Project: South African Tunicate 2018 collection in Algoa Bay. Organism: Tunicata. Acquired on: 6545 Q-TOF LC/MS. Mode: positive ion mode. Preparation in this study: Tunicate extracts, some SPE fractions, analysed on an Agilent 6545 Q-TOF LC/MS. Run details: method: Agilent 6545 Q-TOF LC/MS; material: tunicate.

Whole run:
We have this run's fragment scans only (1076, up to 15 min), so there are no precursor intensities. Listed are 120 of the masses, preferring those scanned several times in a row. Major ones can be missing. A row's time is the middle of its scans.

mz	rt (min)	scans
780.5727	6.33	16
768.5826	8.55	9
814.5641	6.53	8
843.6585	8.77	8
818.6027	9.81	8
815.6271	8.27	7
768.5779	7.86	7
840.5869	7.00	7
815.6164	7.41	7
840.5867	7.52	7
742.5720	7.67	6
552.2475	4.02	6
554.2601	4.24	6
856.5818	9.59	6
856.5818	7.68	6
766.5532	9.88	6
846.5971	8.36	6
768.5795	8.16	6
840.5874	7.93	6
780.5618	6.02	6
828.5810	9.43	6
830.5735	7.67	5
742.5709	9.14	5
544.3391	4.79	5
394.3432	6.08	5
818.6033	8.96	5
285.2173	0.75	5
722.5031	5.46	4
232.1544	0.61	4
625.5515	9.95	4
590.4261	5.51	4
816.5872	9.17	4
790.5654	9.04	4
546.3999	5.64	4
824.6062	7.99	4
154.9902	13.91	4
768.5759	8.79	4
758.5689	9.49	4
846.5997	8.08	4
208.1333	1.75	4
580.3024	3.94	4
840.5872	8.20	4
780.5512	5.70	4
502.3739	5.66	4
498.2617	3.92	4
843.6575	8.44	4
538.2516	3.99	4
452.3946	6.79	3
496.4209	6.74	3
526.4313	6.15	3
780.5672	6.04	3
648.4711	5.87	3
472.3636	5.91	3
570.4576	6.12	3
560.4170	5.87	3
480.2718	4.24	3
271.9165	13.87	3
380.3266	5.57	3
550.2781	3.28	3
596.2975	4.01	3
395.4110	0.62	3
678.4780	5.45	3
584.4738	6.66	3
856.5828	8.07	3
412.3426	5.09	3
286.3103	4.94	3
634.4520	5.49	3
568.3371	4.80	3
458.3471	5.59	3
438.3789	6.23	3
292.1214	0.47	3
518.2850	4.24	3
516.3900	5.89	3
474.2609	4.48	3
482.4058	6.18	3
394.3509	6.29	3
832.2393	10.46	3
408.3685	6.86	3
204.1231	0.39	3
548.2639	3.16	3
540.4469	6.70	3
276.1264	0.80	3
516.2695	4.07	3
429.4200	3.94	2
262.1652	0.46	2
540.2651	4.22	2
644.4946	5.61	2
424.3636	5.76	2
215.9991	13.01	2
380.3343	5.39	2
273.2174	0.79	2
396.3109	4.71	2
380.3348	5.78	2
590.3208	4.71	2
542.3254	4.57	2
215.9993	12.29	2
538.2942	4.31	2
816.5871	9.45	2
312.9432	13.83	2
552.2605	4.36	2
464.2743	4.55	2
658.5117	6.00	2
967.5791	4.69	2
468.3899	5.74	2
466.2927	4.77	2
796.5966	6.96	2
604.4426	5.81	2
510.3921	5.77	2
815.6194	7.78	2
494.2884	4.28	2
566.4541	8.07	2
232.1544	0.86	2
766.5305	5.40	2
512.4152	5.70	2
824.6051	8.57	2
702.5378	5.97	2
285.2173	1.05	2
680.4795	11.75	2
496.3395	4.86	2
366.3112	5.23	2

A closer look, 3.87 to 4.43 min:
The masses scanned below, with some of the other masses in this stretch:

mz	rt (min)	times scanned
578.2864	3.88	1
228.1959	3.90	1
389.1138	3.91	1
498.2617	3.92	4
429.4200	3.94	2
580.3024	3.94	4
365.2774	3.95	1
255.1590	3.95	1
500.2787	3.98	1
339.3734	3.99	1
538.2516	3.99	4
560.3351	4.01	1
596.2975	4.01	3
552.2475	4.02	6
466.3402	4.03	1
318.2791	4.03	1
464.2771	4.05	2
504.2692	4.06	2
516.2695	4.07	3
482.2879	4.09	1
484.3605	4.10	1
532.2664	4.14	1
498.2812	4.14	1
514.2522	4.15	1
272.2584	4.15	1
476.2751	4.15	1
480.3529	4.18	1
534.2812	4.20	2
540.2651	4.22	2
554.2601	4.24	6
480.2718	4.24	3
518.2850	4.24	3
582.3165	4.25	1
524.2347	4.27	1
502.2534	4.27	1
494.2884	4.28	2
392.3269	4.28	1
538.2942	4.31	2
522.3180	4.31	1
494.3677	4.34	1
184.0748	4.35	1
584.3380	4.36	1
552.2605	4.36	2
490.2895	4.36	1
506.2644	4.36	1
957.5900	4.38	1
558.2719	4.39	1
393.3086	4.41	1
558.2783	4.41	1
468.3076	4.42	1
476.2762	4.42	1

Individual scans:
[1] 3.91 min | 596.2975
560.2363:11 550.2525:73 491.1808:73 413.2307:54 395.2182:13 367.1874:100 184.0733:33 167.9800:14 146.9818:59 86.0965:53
Low-mass fragments fit 86.0965 C5H12N+.

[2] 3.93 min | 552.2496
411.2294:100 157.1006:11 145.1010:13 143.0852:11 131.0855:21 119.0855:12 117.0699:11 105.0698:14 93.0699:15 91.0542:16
Losses from the precursor: C2H8NO4P to 411.2294. Low-mass fragments fit 157.1006 C12H13+, 145.1010 C11H13+, 143.0852 C11H11+, 131.0855 C10H11+, 119.0855 C9H11+, 117.0699 C9H9+, 105.0698 C8H9+, 93.0699 C7H9+, 91.0542 C7H7+.

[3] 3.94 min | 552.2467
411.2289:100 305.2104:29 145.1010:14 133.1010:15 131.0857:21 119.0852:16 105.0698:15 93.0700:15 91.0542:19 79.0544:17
Tentative formulas, best first: C24H42NO11S+ 0.10. Losses from the precursor: C2H8NO4P to 411.2289. Low-mass fragments fit 145.1010 C11H13+, 133.1010 C10H13+, 131.0857 C10H11+, 119.0852 C9H11+, 105.0698 C8H9+, 93.0700 C7H9+, 91.0542 C7H7+, 79.0544 C6H7+.

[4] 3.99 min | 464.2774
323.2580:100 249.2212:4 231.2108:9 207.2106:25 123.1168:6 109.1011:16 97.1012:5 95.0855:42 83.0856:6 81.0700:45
Lipid: LPE 17:2 (C22H42NO7P, [M+H]+).
Fragment ions:
- 81.0700 C6H9+
- 83.0856 C6H11+
- 95.0855 C7H11+
- 97.1012 C7H13+
- 109.1011 C8H13+
- 123.1168 C9H15+
- 207.2106 C15H27+
- 231.2108 C17H27+
- 249.2212 C17H29O+
- 323.2580 C20H35O3+

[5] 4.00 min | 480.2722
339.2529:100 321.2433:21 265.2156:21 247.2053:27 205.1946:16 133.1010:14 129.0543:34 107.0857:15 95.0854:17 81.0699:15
Ion formula C22H43NO8P+; adduct and structure open. Class: Glycerophospholipids.
Fragment ions:
- 81.0699 C6H9+
- 95.0854 C7H11+
- 107.0857 C8H11+
- 129.0543 C6H9O3+
- 133.1010 C10H13+
- 205.1946 C15H25+
- 247.2053 C17H27O+
- 265.2156 C17H29O2+
- 321.2433 C20H33O3+
- 339.2529 C20H35O4+

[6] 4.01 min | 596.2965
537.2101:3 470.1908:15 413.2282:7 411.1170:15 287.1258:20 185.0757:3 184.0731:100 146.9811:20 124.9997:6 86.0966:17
Best ion formula, uncertain: C28H48NNaO9P+. This ion alone may not settle the call.
Fragment ions:
- 86.0966 C5H12N+
- 146.9811 C2H5NaO4P+
- 411.1170 C17H25NaO8P+

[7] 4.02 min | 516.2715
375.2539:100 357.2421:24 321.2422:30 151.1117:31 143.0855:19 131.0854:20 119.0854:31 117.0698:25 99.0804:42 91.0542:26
Ion formula C25H43NO8P+; adduct and structure open. Class: Glycerophospholipids.
Fragment ions:
- 91.0542 C7H7+
- 99.0804 C6H11O+
- 117.0698 C9H9+
- 119.0854 C9H11+
- 131.0854 C10H11+
- 143.0855 C11H11+
- 151.1117 C10H15O+
- 321.2422 C20H33O3+
- 357.2421 C23H33O3+
- 375.2539 C23H35O4+

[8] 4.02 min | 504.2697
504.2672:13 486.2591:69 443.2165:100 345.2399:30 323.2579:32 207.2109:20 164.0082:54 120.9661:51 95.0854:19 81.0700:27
Likely the lipid PE 17:0 (C22H44NO8P, [M+Na]+).
Fragment ions:
- 81.0700 C6H9+
- 95.0854 C7H11+
- 164.0082 C2H8NNaO4P+
- 207.2109 C15H27+
- 323.2579 C20H35O3+
- 443.2165 C20H37NaO7P+
- 486.2591 C22H42NNaO7P+
- 504.2672 C22H44NNaO8P+ precursor

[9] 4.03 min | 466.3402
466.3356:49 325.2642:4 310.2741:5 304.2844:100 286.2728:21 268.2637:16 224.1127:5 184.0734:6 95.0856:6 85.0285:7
Ion C23H48NO8+, likely [M+H]+ of C23H47NO8; structure open.
Fragment ions:
- 85.0285 C4H5O2+
- 95.0856 C7H11+
- 224.1127 C8H18NO6+
- 268.2637 C17H34NO+
- 286.2728 C17H36NO2+
- 304.2844 C17H38NO3+
- 466.3356 C23H48NO8+ precursor

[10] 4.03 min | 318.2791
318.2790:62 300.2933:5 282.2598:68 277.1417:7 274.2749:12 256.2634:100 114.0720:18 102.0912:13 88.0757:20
Best ion formula, uncertain: C21H36NO+. This spectrum alone may not be enough to confirm it.

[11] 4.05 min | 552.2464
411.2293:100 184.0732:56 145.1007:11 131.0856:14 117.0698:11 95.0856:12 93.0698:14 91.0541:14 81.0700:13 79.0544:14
Losses from the precursor: C2H8NO4P to 411.2293. Low-mass fragments fit 145.1007 C11H13+, 131.0856 C10H11+, 117.0698 C9H9+, 95.0856 C7H11+, 93.0698 C7H9+, 91.0541 C7H7+, 81.0700 C6H9+, 79.0544 C6H7+.

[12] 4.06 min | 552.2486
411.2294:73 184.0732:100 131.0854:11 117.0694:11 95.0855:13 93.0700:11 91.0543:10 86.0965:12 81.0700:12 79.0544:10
Losses from the precursor: C2H8NO4P to 411.2294. Low-mass fragments fit 131.0854 C10H11+, 117.0694 C9H9+, 95.0855 C7H11+, 93.0700 C7H9+, 91.0543 C7H7+, 86.0965 C5H12N+, 81.0700 C6H9+, 79.0544 C6H7+.

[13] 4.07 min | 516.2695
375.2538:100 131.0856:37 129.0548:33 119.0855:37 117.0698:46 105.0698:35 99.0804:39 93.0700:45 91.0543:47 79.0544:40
Low-mass fragments fit 131.0856 C10H11+, 129.0548 C6H9O3+, 119.0855 C9H11+, 117.0698 C9H9+, 105.0698 C8H9+, 93.0700 C7H9+, 91.0543 C7H7+, 79.0544 C6H7+.

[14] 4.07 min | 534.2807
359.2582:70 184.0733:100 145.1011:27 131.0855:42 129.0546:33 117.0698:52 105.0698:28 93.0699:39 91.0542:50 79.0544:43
Best ion formula, uncertain: C25H45NO9P+. This ion alone may not settle the call.
Fragment ions:
- 79.0544 C6H7+
- 91.0542 C7H7+
- 93.0699 C7H9+
- 105.0698 C8H9+
- 117.0698 C9H9+
- 129.0546 C6H9O3+
- 131.0855 C10H11+
- 145.1011 C11H13+
- 359.2582 C23H35O3+

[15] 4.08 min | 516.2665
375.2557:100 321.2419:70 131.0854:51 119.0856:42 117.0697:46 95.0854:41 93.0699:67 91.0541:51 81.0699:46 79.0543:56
Low-mass fragments fit 131.0854 C10H11+, 119.0856 C9H11+, 117.0697 C9H9+, 95.0854 C7H11+, 93.0699 C7H9+, 91.0541 C7H7+, 81.0699 C6H9+, 79.0543 C6H7+.

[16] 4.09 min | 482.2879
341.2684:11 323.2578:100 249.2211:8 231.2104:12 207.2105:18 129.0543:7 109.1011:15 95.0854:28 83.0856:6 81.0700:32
Comes out with scan 8, and together they fit one molecule, C22H44NO8P, as [M+Na]+ there and [M+H]+ here. The ion is then C22H45NO8P+.
Fragment ions:
- 81.0700 C6H9+
- 83.0856 C6H11+
- 95.0854 C7H11+
- 109.1011 C8H13+
- 129.0543 C6H9O3+
- 207.2105 C15H27+
- 231.2104 C17H27+
- 249.2211 C17H29O+
- 323.2578 C20H35O3+
- 341.2684 C20H37O4+

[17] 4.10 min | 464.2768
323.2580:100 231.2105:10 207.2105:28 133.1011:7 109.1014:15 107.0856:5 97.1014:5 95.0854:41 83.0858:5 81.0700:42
[M+H]+ of LPE 17:2, C22H42NO7P (rule-based lipid annotation).
Fragment ions:
- 81.0700 C6H9+
- 83.0858 C6H11+
- 95.0854 C7H11+
- 97.1014 C7H13+
- 107.0856 C8H11+
- 109.1014 C8H13+
- 133.1011 C10H13+
- 207.2105 C15H27+
- 231.2105 C17H27+
- 323.2580 C20H35O3+

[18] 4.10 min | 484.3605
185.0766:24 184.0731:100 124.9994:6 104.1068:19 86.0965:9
Low-mass fragments fit 104.1068 C5H14NO+, 86.0965 C5H12N+.

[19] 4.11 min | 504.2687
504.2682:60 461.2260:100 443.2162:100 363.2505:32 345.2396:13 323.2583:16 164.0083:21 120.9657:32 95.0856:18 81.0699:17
Ion formula C22H44NNaO8P+; adduct and structure open.
Fragment ions:
- 81.0699 C6H9+
- 95.0856 C7H11+
- 164.0083 C2H8NNaO4P+
- 323.2583 C20H35O3+
- 363.2505 C20H36NaO4+
- 443.2162 C20H37NaO7P+
- 461.2260 C20H39NaO8P+
- 504.2682 C22H44NNaO8P+ precursor

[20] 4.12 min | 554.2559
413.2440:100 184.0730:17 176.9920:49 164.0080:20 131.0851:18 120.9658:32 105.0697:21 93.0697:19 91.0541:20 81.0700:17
Low-mass fragments fit 131.0851 C10H11+, 105.0697 C8H9+, 93.0697 C7H9+, 91.0541 C7H7+, 81.0700 C6H9+.

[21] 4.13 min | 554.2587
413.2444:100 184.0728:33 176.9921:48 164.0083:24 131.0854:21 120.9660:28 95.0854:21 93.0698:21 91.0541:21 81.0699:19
Low-mass fragments fit 131.0854 C10H11+, 95.0854 C7H11+, 93.0698 C7H9+, 91.0541 C7H7+, 81.0699 C6H9+.

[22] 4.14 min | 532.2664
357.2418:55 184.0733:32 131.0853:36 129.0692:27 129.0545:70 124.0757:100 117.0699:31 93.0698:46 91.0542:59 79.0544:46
Tentative formulas, best first: C25H43NO9P+ 0.46. Low-mass fragments fit 131.0853 C10H11+, 129.0692 C10H9+, 117.0699 C9H9+, 93.0698 C7H9+, 91.0542 C7H7+, 79.0544 C6H7+.

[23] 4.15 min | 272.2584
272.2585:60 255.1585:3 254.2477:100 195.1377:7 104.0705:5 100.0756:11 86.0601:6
Ion C16H34NO2+, likely [M+H]+ of C16H33NO2; structure open.
Fragment ions:
- 86.0601 C4H8NO+
- 100.0756 C5H10NO+
- 104.0705 C4H10NO2+
- 254.2477 C16H32NO+
- 272.2585 C16H34NO2+ precursor
Ranked candidates for C16H33NO2 [M+H]+:
- 0.11 CCCCCCCCCCCCN1CCOC(O)C1 (in silico)
- 0.89 other

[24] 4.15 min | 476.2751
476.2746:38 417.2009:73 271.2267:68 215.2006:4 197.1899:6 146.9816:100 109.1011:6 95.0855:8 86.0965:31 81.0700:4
Likely the lipid LPC 13:0 (C21H44NO7P, [M+Na]+).
Fragment ions:
- 86.0965 C5H12N+
- 95.0855 C7H11+
- 109.1011 C8H13+
- 146.9816 C2H5NaO4P+
- 197.1899 C13H25O+
- 215.2006 C13H27O2+
- 271.2267 C16H31O3+
- 417.2009 C18H35NaO7P+
- 476.2746 C21H44NNaO7P+ precursor

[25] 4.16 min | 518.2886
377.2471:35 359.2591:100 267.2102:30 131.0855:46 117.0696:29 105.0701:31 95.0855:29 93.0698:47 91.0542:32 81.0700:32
Tentative formulas, best first: C32H40NO5+ 0.18. Low-mass fragments fit 131.0855 C10H11+, 117.0696 C9H9+, 105.0701 C8H9+, 95.0855 C7H11+, 93.0698 C7H9+, 91.0542 C7H7+, 81.0700 C6H9+.

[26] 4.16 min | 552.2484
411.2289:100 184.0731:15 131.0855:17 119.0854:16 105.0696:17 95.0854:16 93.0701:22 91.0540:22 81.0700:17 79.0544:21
Losses from the precursor: C2H8NO4P to 411.2289. Low-mass fragments fit 131.0855 C10H11+, 119.0854 C9H11+, 105.0696 C8H9+, 95.0854 C7H11+, 93.0701 C7H9+, 91.0540 C7H7+, 81.0700 C6H9+, 79.0544 C6H7+.

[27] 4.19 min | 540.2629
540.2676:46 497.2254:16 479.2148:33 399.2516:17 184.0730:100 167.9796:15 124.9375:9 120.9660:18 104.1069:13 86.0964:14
Low-mass fragments fit 104.1069 C5H14NO+, 86.0964 C5H12N+.

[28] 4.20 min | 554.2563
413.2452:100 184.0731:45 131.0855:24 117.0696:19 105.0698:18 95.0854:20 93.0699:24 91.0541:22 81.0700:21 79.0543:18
Tentative formulas, best first: C31H40NO6S+ 0.36. Low-mass fragments fit 131.0855 C10H11+, 117.0696 C9H9+, 105.0698 C8H9+, 95.0854 C7H11+, 93.0699 C7H9+, 91.0541 C7H7+, 81.0700 C6H9+, 79.0543 C6H7+.

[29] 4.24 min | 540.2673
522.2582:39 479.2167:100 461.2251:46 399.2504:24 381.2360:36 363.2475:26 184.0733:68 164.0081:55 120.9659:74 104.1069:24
Losses from the precursor: H2O to 522.2582. Low-mass fragments fit 104.1069 C5H14NO+.

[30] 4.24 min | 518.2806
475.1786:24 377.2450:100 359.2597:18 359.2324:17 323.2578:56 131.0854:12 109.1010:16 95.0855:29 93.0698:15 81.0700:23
Low-mass fragments fit 131.0854 C10H11+, 109.1010 C8H13+, 95.0855 C7H11+, 93.0698 C7H9+, 81.0700 C6H9+.

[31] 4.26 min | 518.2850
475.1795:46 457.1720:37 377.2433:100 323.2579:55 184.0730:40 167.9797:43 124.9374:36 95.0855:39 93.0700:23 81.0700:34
Low-mass fragments fit 95.0855 C7H11+, 93.0700 C7H9+, 81.0700 C6H9+.

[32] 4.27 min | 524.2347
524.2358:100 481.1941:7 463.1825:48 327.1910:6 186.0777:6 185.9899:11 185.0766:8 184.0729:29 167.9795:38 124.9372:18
Not annotated.

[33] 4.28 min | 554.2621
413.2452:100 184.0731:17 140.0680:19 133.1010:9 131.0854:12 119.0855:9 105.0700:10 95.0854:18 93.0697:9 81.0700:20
Low-mass fragments fit 133.1010 C10H13+, 131.0854 C10H11+, 119.0855 C9H11+, 105.0700 C8H9+, 95.0854 C7H11+, 93.0697 C7H9+, 81.0700 C6H9+.

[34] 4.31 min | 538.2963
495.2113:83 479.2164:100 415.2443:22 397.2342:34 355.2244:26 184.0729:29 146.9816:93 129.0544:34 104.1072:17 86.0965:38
Low-mass fragments fit 104.1072 C5H14NO+, 86.0965 C5H12N+.

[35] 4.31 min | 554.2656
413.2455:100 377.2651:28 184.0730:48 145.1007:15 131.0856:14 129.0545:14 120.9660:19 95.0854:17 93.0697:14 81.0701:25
Losses from the precursor: C2H8NO4P to 413.2455. Low-mass fragments fit 145.1007 C11H13+, 131.0856 C10H11+, 95.0854 C7H11+, 93.0697 C7H9+, 81.0701 C6H9+.

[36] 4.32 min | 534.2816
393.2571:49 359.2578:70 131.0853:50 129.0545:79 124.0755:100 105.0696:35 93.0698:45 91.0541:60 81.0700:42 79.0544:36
Tentative formulas, best first: C25H45NO9P+ 0.30; C27H40N3O8+ 0.13. Low-mass fragments fit 131.0853 C10H11+, 105.0696 C8H9+, 93.0698 C7H9+, 91.0541 C7H7+, 81.0700 C6H9+, 79.0544 C6H7+.

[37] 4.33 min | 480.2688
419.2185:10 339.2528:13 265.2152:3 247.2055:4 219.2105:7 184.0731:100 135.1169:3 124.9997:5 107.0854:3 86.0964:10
Best ion formula, uncertain: C22H43NO8P+.
Fragment ions:
- 86.0964 C5H12N+
- 124.9997 C2H6O4P+
- 219.2105 C16H27+
- 247.2055 C17H27O+
- 339.2528 C20H35O4+
- 419.2185 C20H36O7P+

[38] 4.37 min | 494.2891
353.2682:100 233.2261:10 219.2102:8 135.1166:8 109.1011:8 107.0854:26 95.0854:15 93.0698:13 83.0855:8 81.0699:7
Best ion formula, uncertain: C23H45NO8P+.
Fragment ions:
- 81.0699 C6H9+
- 83.0855 C6H11+
- 93.0698 C7H9+
- 95.0854 C7H11+
- 107.0854 C8H11+
- 109.1011 C8H13+
- 135.1166 C10H15+
- 219.2102 C16H27+
- 233.2261 C17H29+
- 353.2682 C21H37O4+

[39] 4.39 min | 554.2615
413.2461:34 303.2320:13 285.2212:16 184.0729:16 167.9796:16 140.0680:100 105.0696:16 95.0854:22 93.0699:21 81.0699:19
Low-mass fragments fit 105.0696 C8H9+, 95.0854 C7H11+, 93.0699 C7H9+, 81.0699 C6H9+.

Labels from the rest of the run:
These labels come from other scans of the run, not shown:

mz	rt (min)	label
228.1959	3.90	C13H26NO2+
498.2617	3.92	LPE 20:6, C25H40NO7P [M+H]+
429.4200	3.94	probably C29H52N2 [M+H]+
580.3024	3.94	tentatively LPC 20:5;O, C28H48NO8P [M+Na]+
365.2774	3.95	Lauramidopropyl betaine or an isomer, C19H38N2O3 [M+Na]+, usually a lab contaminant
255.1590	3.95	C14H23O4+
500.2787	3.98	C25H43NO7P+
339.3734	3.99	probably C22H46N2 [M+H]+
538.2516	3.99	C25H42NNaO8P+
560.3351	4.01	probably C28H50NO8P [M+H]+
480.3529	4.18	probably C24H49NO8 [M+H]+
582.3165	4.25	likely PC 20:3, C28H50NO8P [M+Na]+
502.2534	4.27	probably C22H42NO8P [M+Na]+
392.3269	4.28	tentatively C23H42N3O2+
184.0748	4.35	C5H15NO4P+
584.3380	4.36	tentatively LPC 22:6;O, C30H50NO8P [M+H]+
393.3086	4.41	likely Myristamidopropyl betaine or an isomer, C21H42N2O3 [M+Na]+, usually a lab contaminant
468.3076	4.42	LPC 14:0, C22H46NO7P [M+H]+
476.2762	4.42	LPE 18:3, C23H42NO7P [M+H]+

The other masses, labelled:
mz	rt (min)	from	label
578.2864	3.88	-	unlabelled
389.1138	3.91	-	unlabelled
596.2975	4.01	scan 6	tentatively C28H48NNaO9P+
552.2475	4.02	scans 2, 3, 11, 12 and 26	unlabelled
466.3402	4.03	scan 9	probably C23H47NO8 [M+H]+
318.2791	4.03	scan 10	tentatively C21H36NO+
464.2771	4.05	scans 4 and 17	LPE 17:2, C22H42NO7P [M+H]+
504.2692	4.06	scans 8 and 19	likely PE 17:0, C22H44NO8P [M+Na]+
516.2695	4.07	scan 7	C25H43NO8P+
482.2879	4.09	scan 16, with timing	probably [M+H]+ of the molecule that gives 504.2692 (likely PE 17:0)
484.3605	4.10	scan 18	unlabelled
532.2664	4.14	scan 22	unlabelled
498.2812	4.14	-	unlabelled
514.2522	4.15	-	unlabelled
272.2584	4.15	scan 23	probably C16H33NO2 [M+H]+
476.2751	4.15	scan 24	likely LPC 13:0, C21H44NO7P [M+Na]+, often an added standard
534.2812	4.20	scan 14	tentatively C25H45NO9P+
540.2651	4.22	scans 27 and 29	unlabelled
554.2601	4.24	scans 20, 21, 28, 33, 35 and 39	unlabelled
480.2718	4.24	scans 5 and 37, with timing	probably [M+H]+ of the molecule that gives 502.2534 (C22H42NO8P)
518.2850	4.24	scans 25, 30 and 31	unlabelled
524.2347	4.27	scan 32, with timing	probably [M+2Na-H]+ of the molecule that gives 502.2534 (C22H42NO8P)
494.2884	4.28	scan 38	tentatively C23H45NO8P+
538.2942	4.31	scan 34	unlabelled
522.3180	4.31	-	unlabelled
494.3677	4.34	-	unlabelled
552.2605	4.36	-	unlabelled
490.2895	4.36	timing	probably [M+Na]+ of the molecule that gives 468.3076 (LPC 14:0)
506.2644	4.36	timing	probably [M+K]+ of the molecule that gives 468.3076 (LPC 14:0)
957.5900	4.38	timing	probably [2M+Na]+ of the molecule that gives 468.3076 (LPC 14:0)
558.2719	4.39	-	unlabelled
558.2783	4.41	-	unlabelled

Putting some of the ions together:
- At 4.06 min, 2 masses probably come from one molecule, likely PE 17:0 (C22H44NO8P): 504.2692 [M+Na]+ and 482.2879 [M+H]+.
- At 4.27 min, 3 masses probably come from one molecule, C22H42NO8P: 502.2534 [M+Na]+, 480.2718 [M+H]+ and 524.2347 [M+2Na-H]+.
- At 4.42 min, 4 masses probably come from one molecule, LPC 14:0 (C22H46NO7P): 468.3076 [M+H]+, 490.2895 [M+Na]+, 506.2644 [M+K]+ and 957.5900 [2M+Na]+.